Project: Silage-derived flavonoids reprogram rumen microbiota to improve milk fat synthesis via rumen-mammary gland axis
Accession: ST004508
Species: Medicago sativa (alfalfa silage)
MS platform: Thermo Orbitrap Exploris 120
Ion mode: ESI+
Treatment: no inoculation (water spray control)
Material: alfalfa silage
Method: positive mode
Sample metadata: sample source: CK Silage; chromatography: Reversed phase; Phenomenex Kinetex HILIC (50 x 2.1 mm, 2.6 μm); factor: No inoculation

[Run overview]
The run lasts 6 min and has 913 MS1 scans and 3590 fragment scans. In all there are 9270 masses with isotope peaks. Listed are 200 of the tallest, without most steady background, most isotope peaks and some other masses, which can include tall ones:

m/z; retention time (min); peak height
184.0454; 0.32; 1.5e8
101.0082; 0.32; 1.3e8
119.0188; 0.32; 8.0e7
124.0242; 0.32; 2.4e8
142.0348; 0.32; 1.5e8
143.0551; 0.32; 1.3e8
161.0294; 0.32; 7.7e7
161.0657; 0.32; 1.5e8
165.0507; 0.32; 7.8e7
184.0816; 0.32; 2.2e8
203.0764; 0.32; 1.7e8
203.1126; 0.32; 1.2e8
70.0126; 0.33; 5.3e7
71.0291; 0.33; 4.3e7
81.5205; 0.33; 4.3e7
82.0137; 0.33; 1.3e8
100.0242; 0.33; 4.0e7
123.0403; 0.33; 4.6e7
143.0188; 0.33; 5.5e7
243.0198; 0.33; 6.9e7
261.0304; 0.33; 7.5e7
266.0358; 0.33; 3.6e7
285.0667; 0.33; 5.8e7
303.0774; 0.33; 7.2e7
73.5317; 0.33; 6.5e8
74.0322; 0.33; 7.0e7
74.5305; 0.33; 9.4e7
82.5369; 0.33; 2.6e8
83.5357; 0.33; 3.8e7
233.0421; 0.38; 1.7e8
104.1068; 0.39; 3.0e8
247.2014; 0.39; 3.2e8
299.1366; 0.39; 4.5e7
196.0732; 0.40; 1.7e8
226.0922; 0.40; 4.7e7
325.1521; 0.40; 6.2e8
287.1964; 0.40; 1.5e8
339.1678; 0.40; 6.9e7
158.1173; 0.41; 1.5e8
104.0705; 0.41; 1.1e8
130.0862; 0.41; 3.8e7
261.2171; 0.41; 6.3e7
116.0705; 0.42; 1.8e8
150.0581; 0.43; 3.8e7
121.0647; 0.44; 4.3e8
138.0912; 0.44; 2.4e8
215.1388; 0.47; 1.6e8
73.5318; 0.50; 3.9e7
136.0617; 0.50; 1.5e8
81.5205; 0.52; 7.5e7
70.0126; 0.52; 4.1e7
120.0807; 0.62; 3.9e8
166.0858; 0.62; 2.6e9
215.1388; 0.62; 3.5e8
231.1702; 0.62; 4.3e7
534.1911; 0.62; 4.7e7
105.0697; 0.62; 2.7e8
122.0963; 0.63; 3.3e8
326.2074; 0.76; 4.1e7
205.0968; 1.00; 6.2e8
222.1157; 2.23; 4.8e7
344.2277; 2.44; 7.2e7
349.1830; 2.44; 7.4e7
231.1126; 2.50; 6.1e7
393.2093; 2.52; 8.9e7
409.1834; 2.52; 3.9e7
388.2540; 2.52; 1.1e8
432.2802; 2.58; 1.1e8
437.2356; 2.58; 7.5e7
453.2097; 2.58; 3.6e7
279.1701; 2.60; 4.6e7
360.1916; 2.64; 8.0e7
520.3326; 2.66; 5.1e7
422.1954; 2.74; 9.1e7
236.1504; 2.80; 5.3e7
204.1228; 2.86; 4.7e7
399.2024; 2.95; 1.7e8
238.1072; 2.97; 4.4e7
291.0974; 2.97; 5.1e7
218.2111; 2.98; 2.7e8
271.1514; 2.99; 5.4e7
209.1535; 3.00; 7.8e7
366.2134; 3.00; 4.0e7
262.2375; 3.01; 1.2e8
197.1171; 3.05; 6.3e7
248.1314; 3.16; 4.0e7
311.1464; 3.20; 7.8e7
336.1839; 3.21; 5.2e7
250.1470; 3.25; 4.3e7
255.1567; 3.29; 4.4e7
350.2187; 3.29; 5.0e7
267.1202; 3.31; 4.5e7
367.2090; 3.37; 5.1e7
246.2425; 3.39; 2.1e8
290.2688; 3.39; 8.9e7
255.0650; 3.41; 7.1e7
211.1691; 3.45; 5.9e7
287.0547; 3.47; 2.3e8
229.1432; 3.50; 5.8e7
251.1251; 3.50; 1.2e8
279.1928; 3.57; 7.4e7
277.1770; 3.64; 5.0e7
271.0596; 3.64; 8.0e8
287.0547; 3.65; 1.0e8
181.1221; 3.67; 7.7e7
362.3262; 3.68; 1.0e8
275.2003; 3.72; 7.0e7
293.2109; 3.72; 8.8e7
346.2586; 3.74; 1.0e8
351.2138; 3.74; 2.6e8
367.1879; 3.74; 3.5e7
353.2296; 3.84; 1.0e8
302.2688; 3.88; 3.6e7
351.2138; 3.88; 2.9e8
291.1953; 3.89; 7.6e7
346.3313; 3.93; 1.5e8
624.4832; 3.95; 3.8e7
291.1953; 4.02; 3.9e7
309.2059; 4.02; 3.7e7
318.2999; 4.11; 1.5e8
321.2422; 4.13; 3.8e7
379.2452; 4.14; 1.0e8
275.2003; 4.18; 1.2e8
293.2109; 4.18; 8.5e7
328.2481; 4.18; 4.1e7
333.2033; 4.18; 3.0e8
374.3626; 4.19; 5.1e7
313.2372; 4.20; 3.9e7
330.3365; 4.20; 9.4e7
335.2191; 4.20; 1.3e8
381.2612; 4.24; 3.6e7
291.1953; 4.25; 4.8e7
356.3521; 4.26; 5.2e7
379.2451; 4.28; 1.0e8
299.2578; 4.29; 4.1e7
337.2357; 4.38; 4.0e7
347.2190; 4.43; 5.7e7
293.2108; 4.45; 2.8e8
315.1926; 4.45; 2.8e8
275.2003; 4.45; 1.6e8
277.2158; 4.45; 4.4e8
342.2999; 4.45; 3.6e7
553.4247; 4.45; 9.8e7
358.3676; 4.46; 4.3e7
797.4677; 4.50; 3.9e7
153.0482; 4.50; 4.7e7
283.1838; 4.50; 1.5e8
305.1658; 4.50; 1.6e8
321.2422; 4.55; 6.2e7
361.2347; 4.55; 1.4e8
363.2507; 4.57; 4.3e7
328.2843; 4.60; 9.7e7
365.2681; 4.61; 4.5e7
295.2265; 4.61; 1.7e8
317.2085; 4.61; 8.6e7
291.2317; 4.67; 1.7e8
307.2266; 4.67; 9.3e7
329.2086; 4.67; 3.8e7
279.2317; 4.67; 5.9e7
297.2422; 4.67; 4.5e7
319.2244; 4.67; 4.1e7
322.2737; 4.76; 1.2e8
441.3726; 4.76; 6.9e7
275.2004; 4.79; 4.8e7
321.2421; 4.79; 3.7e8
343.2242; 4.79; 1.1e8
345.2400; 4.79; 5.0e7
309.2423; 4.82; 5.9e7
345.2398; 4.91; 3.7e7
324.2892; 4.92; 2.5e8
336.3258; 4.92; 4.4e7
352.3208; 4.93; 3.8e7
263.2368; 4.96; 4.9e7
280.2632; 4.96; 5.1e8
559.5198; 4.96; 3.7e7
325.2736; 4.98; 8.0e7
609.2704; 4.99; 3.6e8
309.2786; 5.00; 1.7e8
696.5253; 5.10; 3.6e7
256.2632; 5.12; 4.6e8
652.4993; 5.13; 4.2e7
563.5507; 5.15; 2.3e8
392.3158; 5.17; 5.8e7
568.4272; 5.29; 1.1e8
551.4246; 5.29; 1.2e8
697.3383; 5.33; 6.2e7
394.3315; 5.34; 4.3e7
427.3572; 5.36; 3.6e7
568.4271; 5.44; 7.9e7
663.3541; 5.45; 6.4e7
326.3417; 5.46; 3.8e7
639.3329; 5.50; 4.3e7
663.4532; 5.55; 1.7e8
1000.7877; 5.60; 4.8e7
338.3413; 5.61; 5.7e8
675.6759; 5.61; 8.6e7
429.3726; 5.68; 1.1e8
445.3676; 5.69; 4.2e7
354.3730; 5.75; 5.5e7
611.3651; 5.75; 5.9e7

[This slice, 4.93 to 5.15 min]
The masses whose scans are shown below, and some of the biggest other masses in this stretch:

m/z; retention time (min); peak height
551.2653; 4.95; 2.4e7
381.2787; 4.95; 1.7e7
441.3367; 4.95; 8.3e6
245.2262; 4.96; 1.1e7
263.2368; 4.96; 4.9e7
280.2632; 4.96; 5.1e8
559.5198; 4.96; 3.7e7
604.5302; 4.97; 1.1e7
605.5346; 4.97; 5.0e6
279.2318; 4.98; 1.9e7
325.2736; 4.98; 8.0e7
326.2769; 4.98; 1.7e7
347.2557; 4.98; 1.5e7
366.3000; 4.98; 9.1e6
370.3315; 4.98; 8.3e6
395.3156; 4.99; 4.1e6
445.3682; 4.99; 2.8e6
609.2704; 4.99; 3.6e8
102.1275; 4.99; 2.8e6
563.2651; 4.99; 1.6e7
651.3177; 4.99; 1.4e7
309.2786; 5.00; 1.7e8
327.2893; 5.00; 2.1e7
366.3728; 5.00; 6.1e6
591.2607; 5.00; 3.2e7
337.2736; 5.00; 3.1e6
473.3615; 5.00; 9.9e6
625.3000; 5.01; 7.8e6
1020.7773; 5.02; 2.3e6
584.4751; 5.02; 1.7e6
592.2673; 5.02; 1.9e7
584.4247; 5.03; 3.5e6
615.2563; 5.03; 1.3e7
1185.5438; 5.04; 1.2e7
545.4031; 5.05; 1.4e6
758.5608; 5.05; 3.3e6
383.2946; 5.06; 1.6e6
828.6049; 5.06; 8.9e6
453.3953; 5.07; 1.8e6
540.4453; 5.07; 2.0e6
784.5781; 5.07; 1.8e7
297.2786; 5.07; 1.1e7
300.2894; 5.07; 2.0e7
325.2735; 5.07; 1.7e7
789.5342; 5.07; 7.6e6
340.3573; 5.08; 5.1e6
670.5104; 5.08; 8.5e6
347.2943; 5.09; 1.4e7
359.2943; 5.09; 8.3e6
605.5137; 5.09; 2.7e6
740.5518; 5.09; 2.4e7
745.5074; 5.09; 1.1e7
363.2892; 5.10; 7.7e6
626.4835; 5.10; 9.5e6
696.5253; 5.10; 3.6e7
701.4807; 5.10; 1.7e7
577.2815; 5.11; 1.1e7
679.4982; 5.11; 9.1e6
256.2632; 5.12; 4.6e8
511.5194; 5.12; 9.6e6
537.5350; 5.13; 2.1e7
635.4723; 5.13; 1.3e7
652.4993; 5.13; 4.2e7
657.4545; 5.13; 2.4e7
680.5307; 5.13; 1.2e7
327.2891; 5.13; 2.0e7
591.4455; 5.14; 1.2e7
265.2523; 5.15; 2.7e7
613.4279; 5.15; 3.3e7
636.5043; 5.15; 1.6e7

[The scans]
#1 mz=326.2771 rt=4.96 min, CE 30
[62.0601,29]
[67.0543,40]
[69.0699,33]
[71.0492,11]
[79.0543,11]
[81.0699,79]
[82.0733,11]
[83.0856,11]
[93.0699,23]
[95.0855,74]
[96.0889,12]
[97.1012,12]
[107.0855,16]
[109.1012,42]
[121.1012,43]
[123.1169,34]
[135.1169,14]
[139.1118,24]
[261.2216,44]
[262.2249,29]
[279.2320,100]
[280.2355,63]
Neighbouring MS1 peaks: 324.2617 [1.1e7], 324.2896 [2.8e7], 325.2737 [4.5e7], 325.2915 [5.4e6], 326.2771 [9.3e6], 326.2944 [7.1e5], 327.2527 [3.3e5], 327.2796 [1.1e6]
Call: Composition C20H37O3+; not identified further. The selected precursor is its M+1 isotope peak. Confidence 0.97.

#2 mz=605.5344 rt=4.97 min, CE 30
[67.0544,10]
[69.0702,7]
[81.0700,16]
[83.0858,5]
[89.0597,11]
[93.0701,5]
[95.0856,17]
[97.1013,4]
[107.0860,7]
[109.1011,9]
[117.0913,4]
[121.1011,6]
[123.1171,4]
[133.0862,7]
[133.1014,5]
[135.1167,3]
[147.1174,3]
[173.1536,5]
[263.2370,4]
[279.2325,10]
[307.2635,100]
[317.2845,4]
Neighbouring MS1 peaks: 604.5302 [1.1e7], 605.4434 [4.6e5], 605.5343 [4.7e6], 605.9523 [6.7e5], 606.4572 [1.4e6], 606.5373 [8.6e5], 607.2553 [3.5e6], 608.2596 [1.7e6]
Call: Ion C38H70NO4+, likely [M+NH4]+ of C38H66O4; structure open. The selected precursor is its M+1 isotope peak. Confidence 0.86.

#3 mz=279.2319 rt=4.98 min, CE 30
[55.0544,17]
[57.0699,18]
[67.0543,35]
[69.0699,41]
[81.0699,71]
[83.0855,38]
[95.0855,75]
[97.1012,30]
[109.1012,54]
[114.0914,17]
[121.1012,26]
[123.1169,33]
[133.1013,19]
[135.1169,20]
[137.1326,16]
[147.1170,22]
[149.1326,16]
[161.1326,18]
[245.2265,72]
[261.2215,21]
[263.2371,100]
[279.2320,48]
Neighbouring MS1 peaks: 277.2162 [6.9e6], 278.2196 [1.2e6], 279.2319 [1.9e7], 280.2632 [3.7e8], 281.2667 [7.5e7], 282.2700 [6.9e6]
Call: Composition C18H31O2+; not identified further. May be an in-source fragment. Confidence 1.00.
Annotated peaks: 55.0544: C4H7+; 57.0699: C4H9+; 67.0543: C5H7+; 69.0699: C5H9+; 81.0699: C6H9+; 83.0855: C6H11+; 95.0855: C7H11+; 97.1012: C7H13+; 109.1012: C8H13+; 121.1012: C9H13+; 123.1169: C9H15+; 133.1013: C10H13+; 135.1169: C10H15+; 137.1326: C10H17+; 147.1170: C11H15+; 149.1326: C11H17+; 161.1326: C12H17+; 261.2215: C18H29O+ loss of H2O; 279.2320: precursor

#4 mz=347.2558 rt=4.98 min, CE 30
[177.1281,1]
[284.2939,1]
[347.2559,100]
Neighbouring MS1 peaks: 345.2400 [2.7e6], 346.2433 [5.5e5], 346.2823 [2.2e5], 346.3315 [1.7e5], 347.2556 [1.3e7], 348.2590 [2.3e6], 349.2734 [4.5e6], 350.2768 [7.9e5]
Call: Composition C20H36NaO3+; not identified further. Another ion of the same compound would help confirm this.

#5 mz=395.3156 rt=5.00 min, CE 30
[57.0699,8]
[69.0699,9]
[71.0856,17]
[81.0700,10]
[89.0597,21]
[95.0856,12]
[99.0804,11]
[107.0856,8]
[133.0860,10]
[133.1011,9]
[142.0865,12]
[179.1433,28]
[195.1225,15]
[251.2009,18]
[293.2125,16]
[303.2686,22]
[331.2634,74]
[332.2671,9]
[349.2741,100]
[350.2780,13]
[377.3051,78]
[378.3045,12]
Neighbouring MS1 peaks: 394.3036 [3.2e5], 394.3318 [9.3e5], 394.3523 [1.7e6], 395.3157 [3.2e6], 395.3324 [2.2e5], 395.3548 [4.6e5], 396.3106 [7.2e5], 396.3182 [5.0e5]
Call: Ion C24H43O4+, likely [M+H]+ of C24H42O4; structure open. Confidence 0.86.
Annotated peaks: 57.0699: C4H9+; 69.0699: C5H9+; 71.0856: C5H11+; 81.0700: C6H9+; 95.0856: C7H11+; 99.0804: C6H11O+; 107.0856: C8H11+; 133.1011: C10H13+; 179.1433: C12H19O+; 251.2009: C16H27O2+; 303.2686: C21H35O+ loss of C3H8O3; 331.2634: C22H35O2+; 349.2741: C22H37O3+ loss of C2H6O; 377.3051: C24H41O3+ loss of H2O

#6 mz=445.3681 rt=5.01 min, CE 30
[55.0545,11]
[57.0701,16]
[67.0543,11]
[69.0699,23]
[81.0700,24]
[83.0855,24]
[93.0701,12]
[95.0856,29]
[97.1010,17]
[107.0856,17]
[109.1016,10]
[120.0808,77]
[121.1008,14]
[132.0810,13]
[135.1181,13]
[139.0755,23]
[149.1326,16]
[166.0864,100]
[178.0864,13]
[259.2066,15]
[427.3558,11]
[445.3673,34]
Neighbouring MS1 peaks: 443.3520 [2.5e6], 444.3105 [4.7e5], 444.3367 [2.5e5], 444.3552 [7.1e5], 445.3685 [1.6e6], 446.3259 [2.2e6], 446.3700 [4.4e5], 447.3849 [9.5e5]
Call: By mass alone: 166.0864 C9H12NO2+, 149.1326 C11H17+, 139.0755 C8H11O2+, 132.0810 C9H10N+, 121.1008 C9H13+, 120.0808 C8H10N+, 109.1016 C8H13+, 107.0856 C8H11+, 97.1010 C7H13+, 95.0856 C7H11+, 93.0701 C7H9+, 83.0855 C6H11+, 81.0700 C6H9+, 69.0699 C5H9+, 67.0543 C5H7+, 57.0701 C4H9+, 55.0545 C4H7+. Possible markers: 120.0808 (phenylalanine immonium).

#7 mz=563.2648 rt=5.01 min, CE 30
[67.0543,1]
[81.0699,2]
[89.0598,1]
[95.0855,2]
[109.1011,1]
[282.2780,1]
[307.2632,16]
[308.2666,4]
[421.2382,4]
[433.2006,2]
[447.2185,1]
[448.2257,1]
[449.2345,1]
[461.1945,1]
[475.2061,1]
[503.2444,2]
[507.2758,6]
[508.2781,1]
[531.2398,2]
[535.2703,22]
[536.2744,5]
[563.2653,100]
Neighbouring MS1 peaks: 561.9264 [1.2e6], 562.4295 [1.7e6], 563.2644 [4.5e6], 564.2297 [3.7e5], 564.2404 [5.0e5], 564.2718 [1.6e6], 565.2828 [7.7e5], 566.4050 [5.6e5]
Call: Tentative composition C34H35N4O4+. Confidence 0.51.
Annotated peaks: 67.0543: C5H7+; 81.0699: C6H9+; 95.0855: C7H11+; 109.1011: C8H13+; 447.2185: C29H27N4O+; 449.2345: C29H29N4O+; 503.2444: C32H31N4O2+ loss of C2H4O2; 507.2758: C32H35N4O2+ loss of C2O2; 531.2398: C33H31N4O3+ loss of CH4O; 535.2703: C33H35N4O3+ loss of CO; 563.2653: precursor

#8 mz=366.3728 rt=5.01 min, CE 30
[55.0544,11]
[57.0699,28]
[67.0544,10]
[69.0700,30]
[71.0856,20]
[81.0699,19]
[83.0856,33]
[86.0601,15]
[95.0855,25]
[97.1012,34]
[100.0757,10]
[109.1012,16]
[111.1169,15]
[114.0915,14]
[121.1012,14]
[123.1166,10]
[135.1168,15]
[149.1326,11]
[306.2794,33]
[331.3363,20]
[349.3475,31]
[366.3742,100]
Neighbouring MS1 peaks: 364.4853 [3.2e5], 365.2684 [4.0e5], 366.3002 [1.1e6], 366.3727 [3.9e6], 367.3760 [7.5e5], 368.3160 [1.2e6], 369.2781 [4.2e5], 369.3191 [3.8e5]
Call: A weak lead: FA 24:1 amide, C24H47NO, [M+H]+. Confidence 0.63.
Annotated peaks: 55.0544: C4H7+; 57.0699: C4H9+; 67.0544: C5H7+; 69.0700: C5H9+; 71.0856: C5H11+; 81.0699: C6H9+; 83.0856: C6H11+; 86.0601: C4H8NO+; 95.0855: C7H11+; 97.1012: C7H13+; 100.0757: C5H10NO+; 109.1012: C8H13+; 111.1169: C8H15+; 114.0915: C6H12NO+; 121.1012: C9H13+; 123.1166: C9H15+; 135.1168: C10H15+; 149.1326: C11H17+; 331.3363: C24H43+ loss of H2O + NH3; 349.3475: C24H45O+ loss of NH3; 366.3742: precursor

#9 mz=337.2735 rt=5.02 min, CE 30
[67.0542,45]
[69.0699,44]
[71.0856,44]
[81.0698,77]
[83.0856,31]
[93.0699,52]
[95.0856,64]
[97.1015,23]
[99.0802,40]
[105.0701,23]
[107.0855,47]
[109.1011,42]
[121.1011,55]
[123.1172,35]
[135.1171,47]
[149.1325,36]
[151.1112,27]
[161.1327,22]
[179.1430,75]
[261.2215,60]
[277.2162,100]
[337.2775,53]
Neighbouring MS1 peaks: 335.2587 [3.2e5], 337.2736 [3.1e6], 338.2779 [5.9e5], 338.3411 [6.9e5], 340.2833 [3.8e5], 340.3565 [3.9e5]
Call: By mass alone: 161.1327 C12H17+, 149.1325 C11H17+, 135.1171 C10H15+, 123.1172 C9H15+, 121.1011 C9H13+, 109.1011 C8H13+, 107.0855 C8H11+, 105.0701 C8H9+, 99.0802 C6H11O+, 97.1015 C7H13+, 95.0856 C7H11+, 93.0699 C7H9+, 83.0856 C6H11+, 81.0698 C6H9+, 71.0856 C5H11+, 69.0699 C5H9+, 67.0542 C5H7+.

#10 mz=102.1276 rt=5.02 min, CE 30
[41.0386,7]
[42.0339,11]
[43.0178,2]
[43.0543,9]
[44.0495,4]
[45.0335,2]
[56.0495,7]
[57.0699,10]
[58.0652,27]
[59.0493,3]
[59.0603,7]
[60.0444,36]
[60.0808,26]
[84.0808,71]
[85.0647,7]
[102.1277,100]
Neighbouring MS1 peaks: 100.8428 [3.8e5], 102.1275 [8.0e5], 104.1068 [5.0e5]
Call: Ion C6H16N+, likely [M+H]+ of C6H15N; structure open.

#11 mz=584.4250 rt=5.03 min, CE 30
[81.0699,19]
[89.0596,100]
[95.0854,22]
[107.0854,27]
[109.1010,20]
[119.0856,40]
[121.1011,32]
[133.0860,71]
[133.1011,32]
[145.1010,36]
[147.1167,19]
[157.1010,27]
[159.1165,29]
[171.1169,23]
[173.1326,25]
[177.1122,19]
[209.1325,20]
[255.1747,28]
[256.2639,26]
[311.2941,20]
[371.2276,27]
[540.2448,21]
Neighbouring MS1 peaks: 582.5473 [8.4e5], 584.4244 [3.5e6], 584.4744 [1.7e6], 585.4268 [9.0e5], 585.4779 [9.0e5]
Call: By mass alone: 173.1326 C13H17+, 171.1169 C13H15+, 159.1165 C12H15+, 157.1010 C12H13+, 147.1167 C11H15+, 145.1010 C11H13+, 133.1011 C10H13+, 133.0860 C6H13O3+, 121.1011 C9H13+, 119.0856 C9H11+, 109.1010 C8H13+, 107.0854 C8H11+, 95.0854 C7H11+, 89.0596 C4H9O2+, 81.0699 C6H9+. Possible markers: 133.0860 (polyethylene glycol unit), 89.0596 (polyethylene glycol unit).

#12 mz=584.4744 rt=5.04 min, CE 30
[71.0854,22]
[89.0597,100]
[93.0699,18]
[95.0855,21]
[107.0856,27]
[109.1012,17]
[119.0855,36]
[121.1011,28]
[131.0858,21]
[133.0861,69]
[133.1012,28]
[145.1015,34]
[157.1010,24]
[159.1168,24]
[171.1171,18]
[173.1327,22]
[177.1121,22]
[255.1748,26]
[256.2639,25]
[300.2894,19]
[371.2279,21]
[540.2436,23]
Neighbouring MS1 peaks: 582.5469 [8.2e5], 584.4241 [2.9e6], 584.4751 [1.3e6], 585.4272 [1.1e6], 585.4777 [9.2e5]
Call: By mass alone: 173.1327 C13H17+, 171.1171 C13H15+, 159.1168 C12H15+, 157.1010 C12H13+, 145.1015 C11H13+, 133.1012 C10H13+, 133.0861 C6H13O3+, 131.0858 C10H11+, 121.1011 C9H13+, 119.0855 C9H11+, 109.1012 C8H13+, 107.0856 C8H11+, 95.0855 C7H11+, 93.0699 C7H9+, 89.0597 C4H9O2+, 71.0854 C5H11+. Possible markers: 133.0861 (polyethylene glycol unit), 89.0597 (polyethylene glycol unit). The spectrum may be mixed.

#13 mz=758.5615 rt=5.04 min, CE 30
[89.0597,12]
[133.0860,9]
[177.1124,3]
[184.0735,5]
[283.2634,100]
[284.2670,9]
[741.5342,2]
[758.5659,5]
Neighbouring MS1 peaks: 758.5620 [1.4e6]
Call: [M+NH4]+ of C38H76O13; probably CCCCCCCCCCCCCCCC(=O)OCCOCCOCCOCCOCCOCCOCCOCCOCCOCCOCCO or a near isomer. Confidence 0.72. Class: Fatty Acyls.
Annotated peaks: 89.0597: C4H9O2+; 133.0860: C6H13O3+; 283.2634: C18H35O2+; 758.5659: precursor

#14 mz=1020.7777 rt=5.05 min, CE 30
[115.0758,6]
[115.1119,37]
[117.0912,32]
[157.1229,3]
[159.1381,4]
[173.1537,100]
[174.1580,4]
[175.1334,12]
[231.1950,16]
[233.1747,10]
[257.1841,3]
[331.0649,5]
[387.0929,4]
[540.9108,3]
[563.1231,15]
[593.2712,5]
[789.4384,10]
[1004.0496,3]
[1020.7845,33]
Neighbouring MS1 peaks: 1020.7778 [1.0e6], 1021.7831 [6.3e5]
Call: Tentative composition C52H110NO17+. Confidence 0.64.
Ranked candidates for C52H106O17 [M+NH4]+: CCCCOCC(C)OCC(C)OCC(C)OCC(C)OCC(C)OCC(C)OCC(C)OCC(C)OCC(C)OCC(C)OCC(C)OCC(C)OCC(C)OCC(C)OCC(C)OCC(C)O: 48%; other: 52%
Annotated peaks: 115.0758: C6H11O2+; 115.1119: C7H15O+; 117.0912: C6H13O2+; 159.1381: C9H19O2+; 173.1537: C10H21O2+; 175.1334: C9H19O3+; 231.1950: C13H27O3+; 233.1747: C12H25O4+; 331.0649: C13H15O10+; 1020.7845: precursor

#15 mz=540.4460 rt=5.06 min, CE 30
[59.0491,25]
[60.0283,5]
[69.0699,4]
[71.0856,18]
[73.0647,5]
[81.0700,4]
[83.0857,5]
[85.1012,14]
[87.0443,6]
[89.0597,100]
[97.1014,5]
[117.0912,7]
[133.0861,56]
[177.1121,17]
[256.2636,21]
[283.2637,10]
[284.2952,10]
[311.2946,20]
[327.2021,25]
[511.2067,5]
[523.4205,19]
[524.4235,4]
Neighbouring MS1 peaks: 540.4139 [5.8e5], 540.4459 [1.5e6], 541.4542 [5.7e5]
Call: Tentative composition C28H62NO8+. Confidence 0.88. Class: Organooxygen compounds.
Annotated peaks: 59.0491: C3H7O+; 71.0856: C5H11+; 73.0647: C4H9O+; 83.0857: C6H11+; 85.1012: C6H13+; 87.0443: C4H7O2+; 97.1014: C7H13+; 117.0912: C6H13O2+; 256.2636: C16H34NO+; 283.2637: C18H35O2+; 284.2952: C18H38NO+; 327.2021: C14H31O8+; 523.4205: C28H59O8+ loss of NH3

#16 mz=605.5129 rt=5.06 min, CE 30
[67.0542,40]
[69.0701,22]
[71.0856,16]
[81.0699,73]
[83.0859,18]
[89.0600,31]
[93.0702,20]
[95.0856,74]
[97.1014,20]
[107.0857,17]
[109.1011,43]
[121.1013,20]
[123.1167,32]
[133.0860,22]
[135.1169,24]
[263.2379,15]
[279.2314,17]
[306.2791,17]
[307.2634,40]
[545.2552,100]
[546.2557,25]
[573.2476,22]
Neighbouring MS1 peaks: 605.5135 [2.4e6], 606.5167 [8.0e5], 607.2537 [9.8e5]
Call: By mass alone: 135.1169 C10H15+, 133.0860 C6H13O3+, 123.1167 C9H15+, 121.1013 C9H13+, 109.1011 C8H13+, 107.0857 C8H11+, 97.1014 C7H13+, 95.0856 C7H11+, 93.0702 C7H9+, 89.0600 C4H9O2+, 83.0859 C6H11+, 81.0699 C6H9+, 71.0856 C5H11+, 69.0701 C5H9+, 67.0542 C5H7+. Possible markers: 133.0860 (polyethylene glycol unit), 89.0600 (polyethylene glycol unit).

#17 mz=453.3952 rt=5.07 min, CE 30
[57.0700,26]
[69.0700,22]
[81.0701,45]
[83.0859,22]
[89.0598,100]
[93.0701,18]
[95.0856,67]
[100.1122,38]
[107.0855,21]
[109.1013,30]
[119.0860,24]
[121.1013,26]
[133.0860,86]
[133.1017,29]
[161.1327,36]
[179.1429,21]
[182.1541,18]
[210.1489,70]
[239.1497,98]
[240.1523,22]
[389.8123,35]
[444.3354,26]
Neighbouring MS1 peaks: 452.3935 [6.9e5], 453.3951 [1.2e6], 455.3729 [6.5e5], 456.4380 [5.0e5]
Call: By mass alone: 161.1327 C12H17+, 133.0860 C6H13O3+, 121.1013 C9H13+, 119.0860 C9H11+, 109.1013 C8H13+, 107.0855 C8H11+, 100.1122 C6H14N+, 95.0856 C7H11+, 93.0701 C7H9+, 89.0598 C4H9O2+, 83.0859 C6H11+, 81.0701 C6H9+, 69.0700 C5H9+, 57.0700 C4H9+. Possible markers: 133.0860 (polyethylene glycol unit), 89.0598 (polyethylene glycol unit).

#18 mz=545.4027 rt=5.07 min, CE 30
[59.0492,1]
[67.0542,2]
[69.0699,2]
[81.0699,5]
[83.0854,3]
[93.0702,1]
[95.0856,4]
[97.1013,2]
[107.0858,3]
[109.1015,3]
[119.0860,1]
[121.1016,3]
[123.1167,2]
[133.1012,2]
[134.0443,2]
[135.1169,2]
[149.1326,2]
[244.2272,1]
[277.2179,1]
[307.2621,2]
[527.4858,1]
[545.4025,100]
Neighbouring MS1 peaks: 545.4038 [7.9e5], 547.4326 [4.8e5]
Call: Ion C28H58NaO8+, likely [M+Na]+ of C28H58O8; structure open. Another ion of the same compound would help confirm this. Confidence 0.76.
Annotated peaks: 59.0492: C3H7O+; 67.0542: C5H7+; 69.0699: C5H9+; 81.0699: C6H9+; 83.0854: C6H11+; 93.0702: C7H9+; 95.0856: C7H11+; 97.1013: C7H13+; 107.0858: C8H11+; 109.1015: C8H13+; 119.0860: C9H11+; 121.1016: C9H13+; 123.1167: C9H15+; 133.1012: C10H13+; 135.1169: C10H15+; 149.1326: C11H17+; 545.4025: precursor

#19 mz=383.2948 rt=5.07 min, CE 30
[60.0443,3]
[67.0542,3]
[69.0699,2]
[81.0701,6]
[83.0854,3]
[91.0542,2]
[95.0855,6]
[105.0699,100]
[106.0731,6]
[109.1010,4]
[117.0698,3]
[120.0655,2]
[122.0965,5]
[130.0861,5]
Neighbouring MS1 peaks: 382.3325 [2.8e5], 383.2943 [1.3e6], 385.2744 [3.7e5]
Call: Tentative composition C26H39O2+. Confidence 0.76.
Annotated peaks: 81.0701: C6H9+; 95.0855: C7H11+; 105.0699: C8H9+; 109.1010: C8H13+

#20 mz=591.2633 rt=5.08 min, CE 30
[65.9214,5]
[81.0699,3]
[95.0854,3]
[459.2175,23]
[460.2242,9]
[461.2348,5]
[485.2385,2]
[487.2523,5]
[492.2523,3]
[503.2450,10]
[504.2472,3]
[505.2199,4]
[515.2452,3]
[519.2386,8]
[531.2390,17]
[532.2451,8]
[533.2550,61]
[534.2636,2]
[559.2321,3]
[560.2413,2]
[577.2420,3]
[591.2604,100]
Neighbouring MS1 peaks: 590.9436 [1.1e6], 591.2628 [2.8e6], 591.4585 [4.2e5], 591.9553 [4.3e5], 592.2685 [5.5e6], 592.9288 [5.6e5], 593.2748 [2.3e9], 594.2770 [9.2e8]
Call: No confident match or formula.

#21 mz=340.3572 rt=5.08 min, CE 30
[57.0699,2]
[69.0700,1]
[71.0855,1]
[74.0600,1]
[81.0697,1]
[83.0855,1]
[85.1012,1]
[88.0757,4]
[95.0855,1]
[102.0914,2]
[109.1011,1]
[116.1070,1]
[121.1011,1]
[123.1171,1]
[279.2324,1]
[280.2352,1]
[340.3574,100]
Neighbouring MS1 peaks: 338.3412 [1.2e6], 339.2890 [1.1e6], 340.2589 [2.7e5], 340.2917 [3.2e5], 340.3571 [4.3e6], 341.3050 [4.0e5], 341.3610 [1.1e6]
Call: Tentatively Docosanamide, CCCCCCCCCCCCCCCCCCCCCC(N)=O or a related isomer (C22H45NO, [M+H]+). Confidence 0.63. Class: Fatty Acyls.
Annotated peaks: 57.0699: C4H9+; 69.0700: C5H9+; 71.0855: C5H11+; 74.0600: C3H8NO+; 81.0697: C6H9+; 83.0855: C6H11+; 85.1012: C6H13+; 88.0757: C4H10NO+; 95.0855: C7H11+; 102.0914: C5H12NO+; 109.1011: C8H13+; 116.1070: C6H14NO+; 121.1011: C9H13+; 123.1171: C9H15+; 340.3574: precursor

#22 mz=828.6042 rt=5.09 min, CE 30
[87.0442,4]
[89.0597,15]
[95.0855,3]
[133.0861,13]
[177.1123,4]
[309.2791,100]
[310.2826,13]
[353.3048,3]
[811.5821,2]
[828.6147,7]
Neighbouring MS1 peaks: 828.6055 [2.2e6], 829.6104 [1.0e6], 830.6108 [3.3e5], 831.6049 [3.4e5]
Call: Tentatively CCCCCCCCC=CCCCCCCCC(=O)OCCOCCOCCOCCOCCOCCOCCOCCOCCOCCOCCOCCO or a related isomer (C42H82O14, [M+NH4]+). Confidence 0.68.
Annotated peaks: 89.0597: C4H9O2+; 133.0861: C6H13O3+; 177.1123: C8H17O4+; 309.2791: C20H37O2+

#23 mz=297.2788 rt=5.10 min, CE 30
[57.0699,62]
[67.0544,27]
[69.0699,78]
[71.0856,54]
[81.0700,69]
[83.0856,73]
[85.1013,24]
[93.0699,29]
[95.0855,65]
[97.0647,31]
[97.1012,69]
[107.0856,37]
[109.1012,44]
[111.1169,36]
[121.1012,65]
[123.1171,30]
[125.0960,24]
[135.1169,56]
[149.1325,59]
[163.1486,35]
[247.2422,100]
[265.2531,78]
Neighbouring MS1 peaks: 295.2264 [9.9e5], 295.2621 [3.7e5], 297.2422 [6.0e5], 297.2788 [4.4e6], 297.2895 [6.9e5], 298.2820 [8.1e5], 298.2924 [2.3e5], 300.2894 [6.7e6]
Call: A weak lead: FA 18:1 methyl ester, C19H36O2, [M+H]+. Confidence 0.65.
Annotated peaks: 57.0699: C4H9+; 67.0544: C5H7+; 69.0699: C5H9+; 71.0856: C5H11+; 81.0700: C6H9+; 83.0856: C6H11+; 85.1013: C6H13+; 93.0699: C7H9+; 95.0855: C7H11+; 97.0647: C6H9O+; 97.1012: C7H13+; 107.0856: C8H11+; 109.1012: C8H13+; 111.1169: C8H15+; 121.1012: C9H13+; 123.1171: C9H15+; 125.0960: C8H13O+; 135.1169: C10H15+; 149.1325: C11H17+; 163.1486: C12H19+; 247.2422: C18H31+; 265.2531: C18H33O+ loss of CH4O

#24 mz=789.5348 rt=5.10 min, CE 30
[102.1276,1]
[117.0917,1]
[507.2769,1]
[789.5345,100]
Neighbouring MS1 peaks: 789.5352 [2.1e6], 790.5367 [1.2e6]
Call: Ion C40H78NaO13+, likely [M+Na]+ of C40H78O13; structure open. Another ion of the same compound would help confirm this. Confidence 0.86.
Annotated peaks: 117.0917: C6H13O2+; 507.2769: C22H44NaO11+; 789.5345: precursor

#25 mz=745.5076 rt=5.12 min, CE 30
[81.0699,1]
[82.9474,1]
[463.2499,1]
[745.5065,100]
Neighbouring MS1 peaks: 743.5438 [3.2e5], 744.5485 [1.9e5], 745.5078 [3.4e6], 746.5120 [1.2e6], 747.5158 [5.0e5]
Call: Ion C38H74NaO12+, likely [M+Na]+ of C38H74O12; structure open. Another ion of the same compound would help confirm this. Confidence 0.93.
Annotated peaks: 81.0699: C6H9+; 463.2499: C20H40NaO10+; 745.5065: precursor

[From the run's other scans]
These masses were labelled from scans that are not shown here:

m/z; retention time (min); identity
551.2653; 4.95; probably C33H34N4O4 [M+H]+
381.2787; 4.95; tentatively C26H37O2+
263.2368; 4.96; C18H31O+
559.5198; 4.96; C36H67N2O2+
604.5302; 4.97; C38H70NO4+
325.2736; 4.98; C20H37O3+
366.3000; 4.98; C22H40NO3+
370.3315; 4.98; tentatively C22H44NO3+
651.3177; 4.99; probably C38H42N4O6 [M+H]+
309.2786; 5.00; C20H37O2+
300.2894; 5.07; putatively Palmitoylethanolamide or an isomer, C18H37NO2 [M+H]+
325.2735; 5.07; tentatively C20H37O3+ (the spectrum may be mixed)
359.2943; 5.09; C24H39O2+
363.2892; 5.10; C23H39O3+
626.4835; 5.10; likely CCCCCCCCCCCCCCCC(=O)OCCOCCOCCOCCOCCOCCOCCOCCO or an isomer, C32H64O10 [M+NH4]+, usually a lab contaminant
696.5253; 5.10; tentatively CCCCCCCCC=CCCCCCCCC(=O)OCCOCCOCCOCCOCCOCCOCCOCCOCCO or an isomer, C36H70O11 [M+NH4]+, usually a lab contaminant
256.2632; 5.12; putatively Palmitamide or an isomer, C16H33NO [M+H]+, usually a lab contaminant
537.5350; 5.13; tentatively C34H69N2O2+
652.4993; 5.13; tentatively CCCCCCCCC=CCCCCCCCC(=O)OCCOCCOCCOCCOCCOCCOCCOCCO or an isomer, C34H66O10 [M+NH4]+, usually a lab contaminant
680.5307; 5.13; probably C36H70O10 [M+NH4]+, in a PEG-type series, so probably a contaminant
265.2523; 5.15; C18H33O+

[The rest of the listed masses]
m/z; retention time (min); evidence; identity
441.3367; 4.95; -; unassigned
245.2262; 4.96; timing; probably [M+H-H2O]+ of the molecule that gives 263.2368 (C18H30O)
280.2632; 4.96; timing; probably [M+NH4]+ of the molecule that gives 263.2368 (C18H30O)
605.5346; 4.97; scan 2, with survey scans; probably an isotope peak of 604.5302
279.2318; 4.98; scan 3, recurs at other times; C18H31O2+ (perhaps background, or a peak's tail)
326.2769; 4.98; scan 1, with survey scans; probably an isotope peak of 325.2736
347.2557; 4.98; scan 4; probably C20H36NaO3+
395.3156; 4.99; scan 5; probably C24H42O4 [M+H]+
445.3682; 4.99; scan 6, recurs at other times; unassigned (perhaps background, or a peak's tail)
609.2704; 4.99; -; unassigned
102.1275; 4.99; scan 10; probably C6H15N [M+H]+
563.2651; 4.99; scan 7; tentatively C34H35N4O4+
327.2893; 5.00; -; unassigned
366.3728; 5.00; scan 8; tentatively FA 24:1 amide, C24H47NO [M+H]+, usually a lab contaminant
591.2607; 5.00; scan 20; unassigned
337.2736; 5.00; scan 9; unassigned
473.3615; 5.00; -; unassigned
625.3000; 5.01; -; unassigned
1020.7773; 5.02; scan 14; tentatively C52H110NO17+
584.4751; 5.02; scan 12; unassigned
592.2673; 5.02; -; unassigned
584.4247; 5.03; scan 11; unassigned
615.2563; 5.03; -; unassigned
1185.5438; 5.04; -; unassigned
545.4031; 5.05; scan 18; probably C28H58O8 [M+Na]+
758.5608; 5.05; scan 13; likely CCCCCCCCCCCCCCCC(=O)OCCOCCOCCOCCOCCOCCOCCOCCOCCOCCOCCO or an isomer, C38H76O13 [M+NH4]+, usually a lab contaminant
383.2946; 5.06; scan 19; tentatively C26H39O2+
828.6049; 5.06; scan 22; tentatively CCCCCCCCC=CCCCCCCCC(=O)OCCOCCOCCOCCOCCOCCOCCOCCOCCOCCOCCOCCO or an isomer, C42H82O14 [M+NH4]+, usually a lab contaminant
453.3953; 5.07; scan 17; unassigned
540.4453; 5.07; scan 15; tentatively C28H62NO8+
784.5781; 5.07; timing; probably [M+NH4]+ of the molecule that gives 789.5342 (C40H78O13), in a PEG-type series, so probably a contaminant
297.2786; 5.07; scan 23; tentatively FA 18:1 methyl ester, C19H36O2 [M+H]+
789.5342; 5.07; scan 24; probably C40H78O13 [M+Na]+, in a PEG-type series, so probably a contaminant
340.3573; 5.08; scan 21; tentatively Docosanamide or an isomer, C22H45NO [M+H]+, usually a lab contaminant
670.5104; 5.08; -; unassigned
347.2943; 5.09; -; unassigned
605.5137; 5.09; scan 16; unassigned
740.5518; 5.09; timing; probably [M+NH4]+ of the molecule that gives 745.5074 (C38H74O12), in a PEG-type series, so probably a contaminant
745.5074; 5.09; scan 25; probably C38H74O12 [M+Na]+, in a PEG-type series, so probably a contaminant
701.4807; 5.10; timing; probably [M+Na]+ of the molecule that gives 696.5253 (C36H70O11), usually a lab contaminant
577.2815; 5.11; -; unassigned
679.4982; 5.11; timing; probably [M+H]+ of the molecule that gives 696.5253 (C36H70O11), usually a lab contaminant
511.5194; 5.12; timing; probably [2M+H]+ of the molecule that gives 256.2632 (putatively Palmitamide or an isomer), usually a lab contaminant
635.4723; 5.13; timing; probably [M+H]+ of the molecule that gives 652.4993 (C34H66O10), usually a lab contaminant
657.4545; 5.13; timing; probably [M+Na]+ of the molecule that gives 652.4993 (C34H66O10), usually a lab contaminant
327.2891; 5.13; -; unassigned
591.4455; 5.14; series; probably a PEG-type polymer or detergent, one of a series 44.026 Da apart in neutral mass
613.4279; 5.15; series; probably a PEG-type polymer or detergent, one of a series 44.026 Da apart in neutral mass
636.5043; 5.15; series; probably a PEG-type polymer or detergent, one of a series 44.026 Da apart in neutral mass

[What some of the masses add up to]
- At 4.96 min, 3 masses probably come from one molecule, C18H30O: 263.2368 [M+H]+, 280.2632 [M+NH4]+ and 245.2262 [M+H-H2O]+.
- At 5.07 min, 2 masses probably come from one molecule, C40H78O13, in a PEG-type series, so probably a contaminant: 789.5342 [M+Na]+ and 784.5781 [M+NH4]+.
- At 5.09 min, 2 masses probably come from one molecule, C38H74O12, in a PEG-type series, so probably a contaminant: 745.5074 [M+Na]+ and 740.5518 [M+NH4]+.
- At 5.10 min, 3 masses probably come from one molecule, tentatively CCCCCCCCC=CCCCCCCCC(=O)OCCOCCOCCOCCOCCOCCOCCOCCOCCO or an isomer (C36H70O11), usually a lab contaminant: 696.5253 [M+NH4]+, 679.4982 [M+H]+ and 701.4807 [M+Na]+.
- At 5.12 min, 2 masses probably come from one molecule, putatively Palmitamide or an isomer (C16H33NO), usually a lab contaminant: 256.2632 [M+H]+ and 511.5194 [2M+H]+.
- At 5.13 min, 3 masses probably come from one molecule, tentatively CCCCCCCCC=CCCCCCCCC(=O)OCCOCCOCCOCCOCCOCCOCCOCCO or an isomer (C34H66O10), usually a lab contaminant: 652.4993 [M+NH4]+, 635.4723 [M+H]+ and 657.4545 [M+Na]+.